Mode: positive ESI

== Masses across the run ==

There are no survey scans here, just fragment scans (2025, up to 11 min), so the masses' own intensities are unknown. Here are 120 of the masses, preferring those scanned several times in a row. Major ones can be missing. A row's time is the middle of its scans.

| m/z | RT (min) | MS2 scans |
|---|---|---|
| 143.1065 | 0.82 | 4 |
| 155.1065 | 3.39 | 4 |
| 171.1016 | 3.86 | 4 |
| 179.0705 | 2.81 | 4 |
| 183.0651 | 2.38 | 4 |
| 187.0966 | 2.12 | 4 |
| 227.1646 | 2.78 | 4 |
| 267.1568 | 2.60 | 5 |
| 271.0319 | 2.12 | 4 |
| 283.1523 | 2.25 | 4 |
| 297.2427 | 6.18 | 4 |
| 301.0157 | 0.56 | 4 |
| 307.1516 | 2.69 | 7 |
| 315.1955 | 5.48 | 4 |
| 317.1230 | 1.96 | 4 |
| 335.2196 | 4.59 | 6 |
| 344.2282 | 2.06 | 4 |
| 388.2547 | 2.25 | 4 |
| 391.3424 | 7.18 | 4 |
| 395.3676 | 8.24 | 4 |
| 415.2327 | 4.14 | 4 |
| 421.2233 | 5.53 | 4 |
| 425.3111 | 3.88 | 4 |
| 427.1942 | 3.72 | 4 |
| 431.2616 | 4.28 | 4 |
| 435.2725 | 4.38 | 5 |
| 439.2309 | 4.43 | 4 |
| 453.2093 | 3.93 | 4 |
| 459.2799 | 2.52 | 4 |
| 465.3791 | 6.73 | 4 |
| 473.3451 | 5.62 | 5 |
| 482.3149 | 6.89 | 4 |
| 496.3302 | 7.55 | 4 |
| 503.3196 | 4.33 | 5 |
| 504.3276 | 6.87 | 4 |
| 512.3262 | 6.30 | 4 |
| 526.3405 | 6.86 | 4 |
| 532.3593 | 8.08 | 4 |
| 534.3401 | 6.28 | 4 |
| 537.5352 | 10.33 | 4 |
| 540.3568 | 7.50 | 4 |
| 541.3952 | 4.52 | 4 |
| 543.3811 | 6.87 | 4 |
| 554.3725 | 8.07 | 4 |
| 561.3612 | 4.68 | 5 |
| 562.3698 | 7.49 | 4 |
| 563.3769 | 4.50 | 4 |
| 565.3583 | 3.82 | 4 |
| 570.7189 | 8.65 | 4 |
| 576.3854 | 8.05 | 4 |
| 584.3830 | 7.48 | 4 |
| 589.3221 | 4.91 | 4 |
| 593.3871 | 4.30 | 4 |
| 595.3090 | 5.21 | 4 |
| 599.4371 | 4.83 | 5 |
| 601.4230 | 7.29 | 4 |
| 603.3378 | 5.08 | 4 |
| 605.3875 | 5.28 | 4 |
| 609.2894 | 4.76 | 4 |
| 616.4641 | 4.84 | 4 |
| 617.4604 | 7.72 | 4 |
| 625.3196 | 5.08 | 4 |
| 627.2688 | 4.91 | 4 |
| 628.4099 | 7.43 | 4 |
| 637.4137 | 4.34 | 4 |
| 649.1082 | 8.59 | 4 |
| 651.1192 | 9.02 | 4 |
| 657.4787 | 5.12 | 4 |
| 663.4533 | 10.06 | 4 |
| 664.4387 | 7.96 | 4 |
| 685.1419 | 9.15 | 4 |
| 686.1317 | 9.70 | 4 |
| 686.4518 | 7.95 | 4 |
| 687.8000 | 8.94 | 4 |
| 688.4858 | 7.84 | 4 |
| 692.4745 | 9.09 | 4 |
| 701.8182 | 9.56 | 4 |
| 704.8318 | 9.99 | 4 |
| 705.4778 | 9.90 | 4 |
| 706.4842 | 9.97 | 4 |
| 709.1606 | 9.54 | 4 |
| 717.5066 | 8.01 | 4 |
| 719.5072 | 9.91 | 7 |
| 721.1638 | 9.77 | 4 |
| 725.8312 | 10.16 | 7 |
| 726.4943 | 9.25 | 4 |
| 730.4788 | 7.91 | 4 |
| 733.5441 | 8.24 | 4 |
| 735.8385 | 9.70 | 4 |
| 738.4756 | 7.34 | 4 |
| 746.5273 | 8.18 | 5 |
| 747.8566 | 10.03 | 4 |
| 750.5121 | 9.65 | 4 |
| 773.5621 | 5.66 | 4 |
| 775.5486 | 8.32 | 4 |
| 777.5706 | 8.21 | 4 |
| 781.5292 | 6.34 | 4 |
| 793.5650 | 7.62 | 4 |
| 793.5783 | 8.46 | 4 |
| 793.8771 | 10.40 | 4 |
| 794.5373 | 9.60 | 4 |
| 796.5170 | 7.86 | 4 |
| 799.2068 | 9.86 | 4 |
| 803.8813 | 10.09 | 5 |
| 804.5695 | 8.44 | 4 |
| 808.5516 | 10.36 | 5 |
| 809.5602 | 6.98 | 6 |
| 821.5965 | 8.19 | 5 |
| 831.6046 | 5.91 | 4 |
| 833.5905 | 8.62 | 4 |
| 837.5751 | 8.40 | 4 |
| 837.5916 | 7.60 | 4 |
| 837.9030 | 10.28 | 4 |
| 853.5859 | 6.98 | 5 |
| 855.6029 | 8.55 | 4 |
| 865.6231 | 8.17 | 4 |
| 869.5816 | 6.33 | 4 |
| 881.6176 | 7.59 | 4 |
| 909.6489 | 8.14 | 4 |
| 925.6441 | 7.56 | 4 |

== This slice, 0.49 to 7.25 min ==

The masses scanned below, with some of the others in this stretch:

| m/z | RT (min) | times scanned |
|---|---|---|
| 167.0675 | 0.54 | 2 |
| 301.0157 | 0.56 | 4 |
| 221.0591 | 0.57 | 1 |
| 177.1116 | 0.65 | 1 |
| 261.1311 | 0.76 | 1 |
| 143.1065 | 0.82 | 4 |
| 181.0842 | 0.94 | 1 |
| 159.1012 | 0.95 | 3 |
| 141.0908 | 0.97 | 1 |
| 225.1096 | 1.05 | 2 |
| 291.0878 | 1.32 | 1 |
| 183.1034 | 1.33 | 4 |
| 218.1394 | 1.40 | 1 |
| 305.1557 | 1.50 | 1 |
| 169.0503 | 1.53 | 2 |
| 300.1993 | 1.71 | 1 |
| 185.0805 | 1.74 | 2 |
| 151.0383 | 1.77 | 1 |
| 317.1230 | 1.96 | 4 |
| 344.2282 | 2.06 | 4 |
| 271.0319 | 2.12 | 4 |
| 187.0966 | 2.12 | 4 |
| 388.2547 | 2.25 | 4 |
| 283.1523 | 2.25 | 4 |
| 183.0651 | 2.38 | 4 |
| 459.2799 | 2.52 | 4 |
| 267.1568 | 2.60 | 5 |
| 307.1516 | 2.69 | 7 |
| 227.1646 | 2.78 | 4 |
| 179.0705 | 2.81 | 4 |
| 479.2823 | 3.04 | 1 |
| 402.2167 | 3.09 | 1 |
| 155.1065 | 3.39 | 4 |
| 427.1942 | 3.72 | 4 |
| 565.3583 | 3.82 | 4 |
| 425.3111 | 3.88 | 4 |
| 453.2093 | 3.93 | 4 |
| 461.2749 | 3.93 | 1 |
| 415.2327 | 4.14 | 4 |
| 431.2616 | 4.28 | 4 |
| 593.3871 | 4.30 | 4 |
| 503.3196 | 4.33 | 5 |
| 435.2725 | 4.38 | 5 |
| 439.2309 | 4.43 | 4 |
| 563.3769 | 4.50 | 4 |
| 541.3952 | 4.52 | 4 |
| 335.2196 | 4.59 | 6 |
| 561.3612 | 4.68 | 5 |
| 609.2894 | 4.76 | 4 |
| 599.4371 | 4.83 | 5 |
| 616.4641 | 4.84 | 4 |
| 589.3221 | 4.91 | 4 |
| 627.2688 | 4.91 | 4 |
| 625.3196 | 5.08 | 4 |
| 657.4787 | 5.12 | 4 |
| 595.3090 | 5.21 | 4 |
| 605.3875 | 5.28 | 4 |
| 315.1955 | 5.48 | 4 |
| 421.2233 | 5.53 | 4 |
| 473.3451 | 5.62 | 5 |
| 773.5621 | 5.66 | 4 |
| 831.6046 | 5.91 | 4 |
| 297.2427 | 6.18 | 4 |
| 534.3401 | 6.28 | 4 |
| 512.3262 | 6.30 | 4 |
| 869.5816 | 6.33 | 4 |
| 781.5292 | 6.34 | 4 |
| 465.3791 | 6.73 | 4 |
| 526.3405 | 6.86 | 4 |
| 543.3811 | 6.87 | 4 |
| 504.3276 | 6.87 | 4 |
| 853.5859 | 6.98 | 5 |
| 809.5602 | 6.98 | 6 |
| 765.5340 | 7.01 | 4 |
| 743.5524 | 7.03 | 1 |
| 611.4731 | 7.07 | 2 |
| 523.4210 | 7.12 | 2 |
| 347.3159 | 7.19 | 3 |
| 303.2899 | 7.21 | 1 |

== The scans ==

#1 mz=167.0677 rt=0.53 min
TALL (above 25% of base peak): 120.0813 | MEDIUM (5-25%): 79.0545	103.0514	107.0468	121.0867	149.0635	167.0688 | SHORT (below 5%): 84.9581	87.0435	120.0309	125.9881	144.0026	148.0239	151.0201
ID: Not annotated.

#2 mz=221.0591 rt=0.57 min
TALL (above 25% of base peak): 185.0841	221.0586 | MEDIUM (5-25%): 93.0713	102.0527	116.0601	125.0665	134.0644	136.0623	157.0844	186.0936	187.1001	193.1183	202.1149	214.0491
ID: Composition C10H10ClN4+; not identified further. A better scan would help confirm this.

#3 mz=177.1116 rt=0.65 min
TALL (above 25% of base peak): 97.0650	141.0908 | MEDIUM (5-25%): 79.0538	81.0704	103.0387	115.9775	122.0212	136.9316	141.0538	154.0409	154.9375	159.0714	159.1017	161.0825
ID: Likely formula C8H16O4 ([M+H]+, ion C8H17O4+). Estimated probability 0.80.
Peak formulas, by exact mass:
- m/z 159.1017 C8H15O3+ (H2O lost)
- m/z 141.0908 C8H13O2+ (2 H2O lost)
- m/z 103.0387 C4H7O3+ (C4H10O lost)
- m/z 97.0650 C6H9O+
- m/z 81.0704 C6H9+
- m/z 79.0538 C6H7+
Ranked candidates for C8H16O4 [M+H]+:
- 5-hydroxy-4-(1-hydroxyethyl)hexanoic acid, CC(O)C(CCC(=O)O)C(C)O 0.09
- 2-(hydroxymethyl)-2,4,5-trimethyloxolane-3,4-diol, CC1OC(C)(CO)C(O)C1(C)O 0.06
- other 0.85

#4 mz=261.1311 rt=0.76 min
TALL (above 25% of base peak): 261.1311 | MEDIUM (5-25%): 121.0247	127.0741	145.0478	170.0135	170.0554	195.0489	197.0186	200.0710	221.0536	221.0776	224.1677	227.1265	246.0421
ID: Best ion formula, uncertain: C10H22NaO6+. This ion alone may not settle the call.

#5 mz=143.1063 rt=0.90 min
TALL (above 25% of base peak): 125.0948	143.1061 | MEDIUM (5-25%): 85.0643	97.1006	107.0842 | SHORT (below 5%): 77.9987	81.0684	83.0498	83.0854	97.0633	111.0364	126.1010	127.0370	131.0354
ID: Composition C8H15O2+; not identified further. A better scan would help confirm this.

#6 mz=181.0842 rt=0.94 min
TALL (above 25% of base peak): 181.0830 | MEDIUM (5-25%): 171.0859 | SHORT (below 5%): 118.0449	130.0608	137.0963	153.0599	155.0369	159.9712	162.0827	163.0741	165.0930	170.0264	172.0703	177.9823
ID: Best ion formula, uncertain: C8H14NaO3+. A better scan would help confirm this.

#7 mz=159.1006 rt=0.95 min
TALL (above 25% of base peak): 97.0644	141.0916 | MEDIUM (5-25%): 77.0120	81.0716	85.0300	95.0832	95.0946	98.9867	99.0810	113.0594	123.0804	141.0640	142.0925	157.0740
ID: Small ions: 113.0594 C6H9O2+, 99.0810 C6H11O+, 97.0644 C6H9O+.

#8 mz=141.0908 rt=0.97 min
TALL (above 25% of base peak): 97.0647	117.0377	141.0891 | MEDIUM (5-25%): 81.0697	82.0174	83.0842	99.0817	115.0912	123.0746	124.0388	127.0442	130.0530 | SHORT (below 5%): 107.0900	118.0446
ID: Composition C8H13O2+; not identified further. A better scan would help confirm this. Estimated probability 0.91.
Peak formulas, by exact mass:
- m/z 97.0647 C6H9O+ (C2H4O lost)
- m/z 81.0697 C6H9+ (C2H4O2 lost)

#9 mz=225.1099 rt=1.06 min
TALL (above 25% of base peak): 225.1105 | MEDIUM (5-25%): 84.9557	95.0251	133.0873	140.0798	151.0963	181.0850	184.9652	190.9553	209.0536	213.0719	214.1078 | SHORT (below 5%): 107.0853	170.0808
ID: Best ion formula, uncertain: C10H18NaO4+. A better scan would help confirm this.

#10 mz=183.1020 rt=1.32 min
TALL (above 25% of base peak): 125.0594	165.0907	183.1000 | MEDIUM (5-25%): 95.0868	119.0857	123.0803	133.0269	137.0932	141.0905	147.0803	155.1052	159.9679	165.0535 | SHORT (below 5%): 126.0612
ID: Composition C10H15O3+; not identified further. A better scan would help confirm this. Estimated probability 0.98.
Peak formulas, by exact mass:
- m/z 183.1000 C10H15O3+ precursor
- m/z 165.0907 C10H13O2+ (H2O lost)
- m/z 147.0803 C10H11O+ (2 H2O lost)
- m/z 141.0905 C8H13O2+ (C2H2O lost)
- m/z 125.0594 C7H9O2+ (C3H6O lost)
- m/z 123.0803 C8H11O+ (C2H4O2 lost)
- m/z 119.0857 C9H11+ (CH2O2 + H2O lost)

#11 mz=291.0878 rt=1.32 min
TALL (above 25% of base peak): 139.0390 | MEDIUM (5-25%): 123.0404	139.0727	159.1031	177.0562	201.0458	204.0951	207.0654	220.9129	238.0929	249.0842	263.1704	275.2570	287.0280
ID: [M+H]+ of C15H14O6; best candidate, uncertain: epicatechin, Oc1cc(O)c2c(c1)OC(c1ccc(O)c(O)c1)C(O)C2. A better scan would help confirm this. Estimated probability 0.51.
Peak formulas, by exact mass:
- m/z 207.0654 C11H11O4+ (C4H4O2 lost)
- m/z 139.0390 C7H7O3+
Ranked candidates for C15H14O6 [M+H]+:
- epicatechin, Oc1cc(O)c2c(c1)OC(c1ccc(O)c(O)c1)C(O)C2 0.51
- 3`,4,4`,5,7-Pentahydroxyflavan, Oc1cc(O)c2c(c1)OC(c1ccc(O)c(O)c1)CC2O 0.03
- other 0.46

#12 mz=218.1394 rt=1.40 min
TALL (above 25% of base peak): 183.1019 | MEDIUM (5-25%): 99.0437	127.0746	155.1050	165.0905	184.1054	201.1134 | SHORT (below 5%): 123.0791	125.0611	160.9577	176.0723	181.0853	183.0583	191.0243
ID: Likely formula C10H16O4 ([M+NH4]+, ion C10H20NO4+). A better scan would help confirm this. Estimated probability 0.92.
Peak formulas, by exact mass:
- m/z 183.1019 C10H15O3+ (H2O + NH3 lost)
- m/z 165.0905 C10H13O2+ (2 H2O + NH3 lost)
- m/z 127.0746 C7H11O2+ (C3H9NO2 lost)
- m/z 99.0437 C5H7O2+
Ranked candidates for C10H16O4 [M+NH4]+:
- 6,9-dioxo-decanoic acid, CC(=O)CCC(=O)CCCCC(=O)O 0.16
- other 0.84

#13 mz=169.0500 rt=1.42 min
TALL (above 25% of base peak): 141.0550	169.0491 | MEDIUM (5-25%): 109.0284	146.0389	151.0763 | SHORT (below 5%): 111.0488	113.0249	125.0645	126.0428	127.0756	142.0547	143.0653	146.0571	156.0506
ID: Likely formula C8H8O4 ([M+H]+, ion C8H9O4+).

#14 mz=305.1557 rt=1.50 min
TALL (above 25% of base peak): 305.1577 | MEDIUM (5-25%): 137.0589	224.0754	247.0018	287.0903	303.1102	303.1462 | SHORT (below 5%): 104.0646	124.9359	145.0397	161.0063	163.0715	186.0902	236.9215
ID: Best ion formula, uncertain: C12H26NaO7+. This ion alone may not settle the call.

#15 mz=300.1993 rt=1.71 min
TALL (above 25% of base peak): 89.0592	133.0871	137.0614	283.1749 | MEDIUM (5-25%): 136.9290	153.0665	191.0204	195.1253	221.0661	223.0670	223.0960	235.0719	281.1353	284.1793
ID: Best ion formula, uncertain: C16H30NO2S+. A better scan would help confirm this.

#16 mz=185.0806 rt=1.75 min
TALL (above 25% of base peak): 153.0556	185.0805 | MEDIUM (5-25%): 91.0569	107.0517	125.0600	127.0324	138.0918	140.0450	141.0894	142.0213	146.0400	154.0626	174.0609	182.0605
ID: Composition C9H13O4+; not identified further.

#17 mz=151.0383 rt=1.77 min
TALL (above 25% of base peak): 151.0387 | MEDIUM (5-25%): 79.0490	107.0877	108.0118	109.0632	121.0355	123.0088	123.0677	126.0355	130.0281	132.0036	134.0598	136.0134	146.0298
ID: Best ion formula, uncertain: C8H7O3+. Possibly formed in the source.

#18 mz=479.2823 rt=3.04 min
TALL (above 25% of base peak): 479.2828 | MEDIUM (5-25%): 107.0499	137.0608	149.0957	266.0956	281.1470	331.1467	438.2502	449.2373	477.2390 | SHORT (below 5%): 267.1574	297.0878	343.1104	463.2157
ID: Small ions: 149.0957 C10H13O+.

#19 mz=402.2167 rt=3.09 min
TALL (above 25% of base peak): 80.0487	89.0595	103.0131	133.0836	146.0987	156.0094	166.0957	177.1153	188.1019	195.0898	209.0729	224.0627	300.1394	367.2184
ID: Small ions: 89.0595 C4H9O2+, 80.0487 C5H6N+.

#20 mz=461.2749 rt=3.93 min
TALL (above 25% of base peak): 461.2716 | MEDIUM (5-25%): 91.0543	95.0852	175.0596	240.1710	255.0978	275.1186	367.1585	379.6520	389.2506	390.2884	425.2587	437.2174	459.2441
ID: Small ions: 95.0852 C7H11+, 91.0543 C7H7+.

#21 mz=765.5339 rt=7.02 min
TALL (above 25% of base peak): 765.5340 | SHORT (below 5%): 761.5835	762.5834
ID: Best ion formula, uncertain: C38H78NaO13+. This ion alone may not settle the call.

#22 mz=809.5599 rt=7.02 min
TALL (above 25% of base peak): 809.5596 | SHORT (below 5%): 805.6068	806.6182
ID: Best ion formula, uncertain: C40H82NaO14+. This ion alone may not settle the call.

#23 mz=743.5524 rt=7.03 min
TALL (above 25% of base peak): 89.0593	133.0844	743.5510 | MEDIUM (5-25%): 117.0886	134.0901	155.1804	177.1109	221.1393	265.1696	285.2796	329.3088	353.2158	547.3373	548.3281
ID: Best ion formula, uncertain: C38H79O13+. A better scan would help confirm this.

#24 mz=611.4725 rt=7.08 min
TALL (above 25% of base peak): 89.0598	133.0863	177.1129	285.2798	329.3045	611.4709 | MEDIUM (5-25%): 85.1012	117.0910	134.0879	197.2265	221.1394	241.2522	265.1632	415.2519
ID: Likely CCCCCCCCCCCCCCOCCOCCOCCOCCOCCOCCOCCOCCOCCO or a close isomer (C32H66O10, [M+H]+). Estimated probability 0.71. Likely class: Organooxygen compounds.
Peak formulas, by exact mass:
- m/z 611.4709 C32H67O10+ precursor
- m/z 415.2519 C18H39O10+
- m/z 329.3045 C20H41O3+
- m/z 265.1632 C12H25O6+
- m/z 241.2522 C16H33O+
- m/z 197.2265 C14H29+
- m/z 133.0863 C6H13O3+
- m/z 117.0910 C6H13O2+
- m/z 89.0598 C4H9O2+
- m/z 85.1012 C6H13+

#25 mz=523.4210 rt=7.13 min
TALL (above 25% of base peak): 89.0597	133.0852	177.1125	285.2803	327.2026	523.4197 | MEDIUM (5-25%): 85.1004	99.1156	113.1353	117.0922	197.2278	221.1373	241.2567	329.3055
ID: Likely formula C28H58O8 ([M+H]+, ion C28H59O8+). A better scan would help confirm this. Estimated probability 0.76.
Peak formulas, by exact mass:
- m/z 523.4197 C28H59O8+ precursor
- m/z 329.3055 C20H41O3+
- m/z 85.1004 C6H13+
Ranked candidates for C28H58O8 [M+H]+:
- CCCCCCCCCCCCCCOCCOCCOCCOCCOCCOCCOCCO 0.35
- CCCCCCCCOCCOCCOCCOCCOCCOCCOCCOCCCCCC 0.04
- other 0.61

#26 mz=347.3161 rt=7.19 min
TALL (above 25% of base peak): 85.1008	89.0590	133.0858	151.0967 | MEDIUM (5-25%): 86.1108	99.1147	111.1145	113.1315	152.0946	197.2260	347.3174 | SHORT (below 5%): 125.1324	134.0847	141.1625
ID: Likely 2-[2-(2-tetradecoxyethoxy)ethoxy]ethanol, CCCCCCCCCCCCCCOCCOCCOCCO or a close isomer (C20H42O4, [M+H]+). Estimated probability 0.70.
Peak formulas, by exact mass:
- m/z 347.3174 C20H43O4+ precursor
- m/z 197.2260 C14H29+
- m/z 151.0967 C6H15O4+
- m/z 113.1315 C8H17+
- m/z 85.1008 C6H13+

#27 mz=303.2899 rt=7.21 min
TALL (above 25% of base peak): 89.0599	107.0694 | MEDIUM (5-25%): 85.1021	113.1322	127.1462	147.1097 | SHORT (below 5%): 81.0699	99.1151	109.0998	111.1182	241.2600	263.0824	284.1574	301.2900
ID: Best ion formula, uncertain: C18H39O3+. A better scan would help confirm this. Estimated probability 0.77.
Peak formulas, by exact mass:
- m/z 113.1322 C8H17+
- m/z 107.0694 C4H11O3+
Ranked candidates for C18H38O3 [M+H]+:
- 2-(2-tetradecoxyethoxy)ethanol, CCCCCCCCCCCCCCOCCOCCO 0.10
- 2-methoxy-3-tetradecoxypropan-1-ol, CCCCCCCCCCCCCCOCC(CO)OC 0.06
- 2-(2-tetradecan-4-yloxyethoxy)ethanol, CCCCCCCCCCC(CCC)OCCOCCO 0.05
- 2-(2-tetradecan-7-yloxyethoxy)ethanol, CCCCCCCC(CCCCCC)OCCOCCO 0.03
- 2-[2-(8-ethyldodecan-6-yloxy)ethoxy]ethanol, CCCCCC(CC(CC)CCCC)OCCOCCO 0.03
- other 0.73

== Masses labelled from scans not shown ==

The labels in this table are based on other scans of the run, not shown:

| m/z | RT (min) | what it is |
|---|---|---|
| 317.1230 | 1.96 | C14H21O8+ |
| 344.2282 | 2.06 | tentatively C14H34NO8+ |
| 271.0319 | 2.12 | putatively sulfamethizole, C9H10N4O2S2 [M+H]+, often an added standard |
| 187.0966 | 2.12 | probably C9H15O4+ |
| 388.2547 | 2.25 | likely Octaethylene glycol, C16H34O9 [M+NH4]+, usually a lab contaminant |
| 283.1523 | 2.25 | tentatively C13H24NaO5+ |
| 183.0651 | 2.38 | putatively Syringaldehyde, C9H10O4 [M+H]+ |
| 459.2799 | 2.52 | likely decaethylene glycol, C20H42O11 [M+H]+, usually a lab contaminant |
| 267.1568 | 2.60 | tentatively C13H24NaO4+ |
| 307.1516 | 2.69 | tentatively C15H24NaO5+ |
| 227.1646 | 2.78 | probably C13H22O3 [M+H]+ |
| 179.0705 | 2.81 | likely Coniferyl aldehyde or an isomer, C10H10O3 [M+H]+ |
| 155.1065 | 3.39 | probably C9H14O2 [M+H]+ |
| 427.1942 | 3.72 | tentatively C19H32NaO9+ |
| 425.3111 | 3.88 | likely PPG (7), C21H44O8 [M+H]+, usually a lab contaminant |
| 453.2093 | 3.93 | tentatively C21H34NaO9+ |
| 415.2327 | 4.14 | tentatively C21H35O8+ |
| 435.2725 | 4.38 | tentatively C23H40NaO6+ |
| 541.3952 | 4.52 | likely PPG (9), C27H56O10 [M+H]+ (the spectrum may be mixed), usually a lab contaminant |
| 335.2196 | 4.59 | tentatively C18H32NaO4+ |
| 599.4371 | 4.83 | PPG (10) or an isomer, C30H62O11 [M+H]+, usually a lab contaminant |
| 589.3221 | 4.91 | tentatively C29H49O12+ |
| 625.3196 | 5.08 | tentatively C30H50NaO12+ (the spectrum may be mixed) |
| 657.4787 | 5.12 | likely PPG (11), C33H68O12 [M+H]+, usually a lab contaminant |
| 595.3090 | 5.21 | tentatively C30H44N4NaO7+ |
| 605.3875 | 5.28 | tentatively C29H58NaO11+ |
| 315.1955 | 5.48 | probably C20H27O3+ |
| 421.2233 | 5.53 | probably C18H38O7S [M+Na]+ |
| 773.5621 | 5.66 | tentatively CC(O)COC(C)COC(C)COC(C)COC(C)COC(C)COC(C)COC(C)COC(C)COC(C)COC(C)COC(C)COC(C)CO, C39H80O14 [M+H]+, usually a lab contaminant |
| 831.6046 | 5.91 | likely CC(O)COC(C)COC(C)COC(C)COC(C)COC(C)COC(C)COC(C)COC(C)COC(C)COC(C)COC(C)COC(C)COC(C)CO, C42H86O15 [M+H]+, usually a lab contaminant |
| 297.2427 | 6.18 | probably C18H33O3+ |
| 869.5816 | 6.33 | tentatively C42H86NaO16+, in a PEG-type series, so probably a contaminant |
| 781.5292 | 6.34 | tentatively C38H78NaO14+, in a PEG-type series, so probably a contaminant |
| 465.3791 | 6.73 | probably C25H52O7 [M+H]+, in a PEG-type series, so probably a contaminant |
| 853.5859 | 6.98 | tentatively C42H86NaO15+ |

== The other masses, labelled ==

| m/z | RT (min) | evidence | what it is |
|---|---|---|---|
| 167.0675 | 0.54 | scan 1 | unassigned |
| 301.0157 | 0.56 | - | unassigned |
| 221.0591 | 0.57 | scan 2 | probably C10H10ClN4+ |
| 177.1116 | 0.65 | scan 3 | probably C8H16O4 [M+H]+ |
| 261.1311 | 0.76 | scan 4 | tentatively C10H22NaO6+ |
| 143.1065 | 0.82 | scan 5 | probably C8H15O2+ |
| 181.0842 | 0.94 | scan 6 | tentatively C8H14NaO3+ |
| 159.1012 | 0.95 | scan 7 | unassigned |
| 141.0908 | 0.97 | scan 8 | probably C8H13O2+ |
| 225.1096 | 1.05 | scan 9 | tentatively C10H18NaO4+ |
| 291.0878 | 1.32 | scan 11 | tentatively epicatechin, C15H14O6 [M+H]+ |
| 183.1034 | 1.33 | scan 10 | probably C10H15O3+ |
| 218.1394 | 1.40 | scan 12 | probably C10H16O4 [M+NH4]+ |
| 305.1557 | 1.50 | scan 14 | tentatively C12H26NaO7+ |
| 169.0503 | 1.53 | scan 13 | probably C8H8O4 [M+H]+ |
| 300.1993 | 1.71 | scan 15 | tentatively C16H30NO2S+ |
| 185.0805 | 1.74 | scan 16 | probably C9H13O4+ |
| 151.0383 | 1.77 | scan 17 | tentatively C8H7O3+ |
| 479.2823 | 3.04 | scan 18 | unassigned |
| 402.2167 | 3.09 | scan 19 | unassigned |
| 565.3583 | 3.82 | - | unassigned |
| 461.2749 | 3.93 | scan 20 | unassigned |
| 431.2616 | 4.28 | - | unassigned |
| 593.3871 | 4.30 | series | probably a PEG-type polymer or detergent, one of a series 44.026 Da apart in neutral mass |
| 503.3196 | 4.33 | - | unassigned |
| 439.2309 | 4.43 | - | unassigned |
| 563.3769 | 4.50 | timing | probably [M+Na]+ of the molecule that gives 541.3952 (likely PPG (9)), usually a lab contaminant |
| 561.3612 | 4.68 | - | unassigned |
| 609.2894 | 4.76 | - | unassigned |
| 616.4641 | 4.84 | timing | probably [M+NH4]+ of the molecule that gives 599.4371 (PPG (10) or an isomer), usually a lab contaminant |
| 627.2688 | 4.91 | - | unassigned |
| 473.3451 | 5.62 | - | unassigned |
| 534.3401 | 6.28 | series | probably a PEG-type polymer or detergent, one of a series 44.026 Da apart in neutral mass |
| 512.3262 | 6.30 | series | probably a PEG-type polymer or detergent, one of a series 44.026 Da apart in neutral mass |
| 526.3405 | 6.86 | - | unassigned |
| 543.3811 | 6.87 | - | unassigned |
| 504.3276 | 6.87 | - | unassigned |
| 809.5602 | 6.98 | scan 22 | tentatively C40H82NaO14+ |
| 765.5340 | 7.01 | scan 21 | tentatively C38H78NaO13+ |
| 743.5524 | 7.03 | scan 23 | tentatively C38H79O13+, in a PEG-type series, so probably a contaminant |
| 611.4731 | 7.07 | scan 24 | likely CCCCCCCCCCCCCCOCCOCCOCCOCCOCCOCCOCCOCCOCCO or an isomer, C32H66O10 [M+H]+, usually a lab contaminant |
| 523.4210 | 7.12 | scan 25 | probably C28H58O8 [M+H]+, in a PEG-type series, so probably a contaminant |
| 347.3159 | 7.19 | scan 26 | likely 2-[2-(2-tetradecoxyethoxy)ethoxy]ethanol or an isomer, C20H42O4 [M+H]+, usually a lab contaminant |
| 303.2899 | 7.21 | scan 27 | tentatively C18H39O3+, in a PEG-type series, so probably a contaminant |

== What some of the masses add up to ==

- At 4.52 min, 2 masses probably come from one molecule, likely PPG (9) (C27H56O10), usually a lab contaminant: 541.3952 [M+H]+ and 563.3769 [M+Na]+.
- At 4.83 min, 2 masses probably come from one molecule, PPG (10) or an isomer (C30H62O11), usually a lab contaminant: 599.4371 [M+H]+ and 616.4641 [M+NH4]+.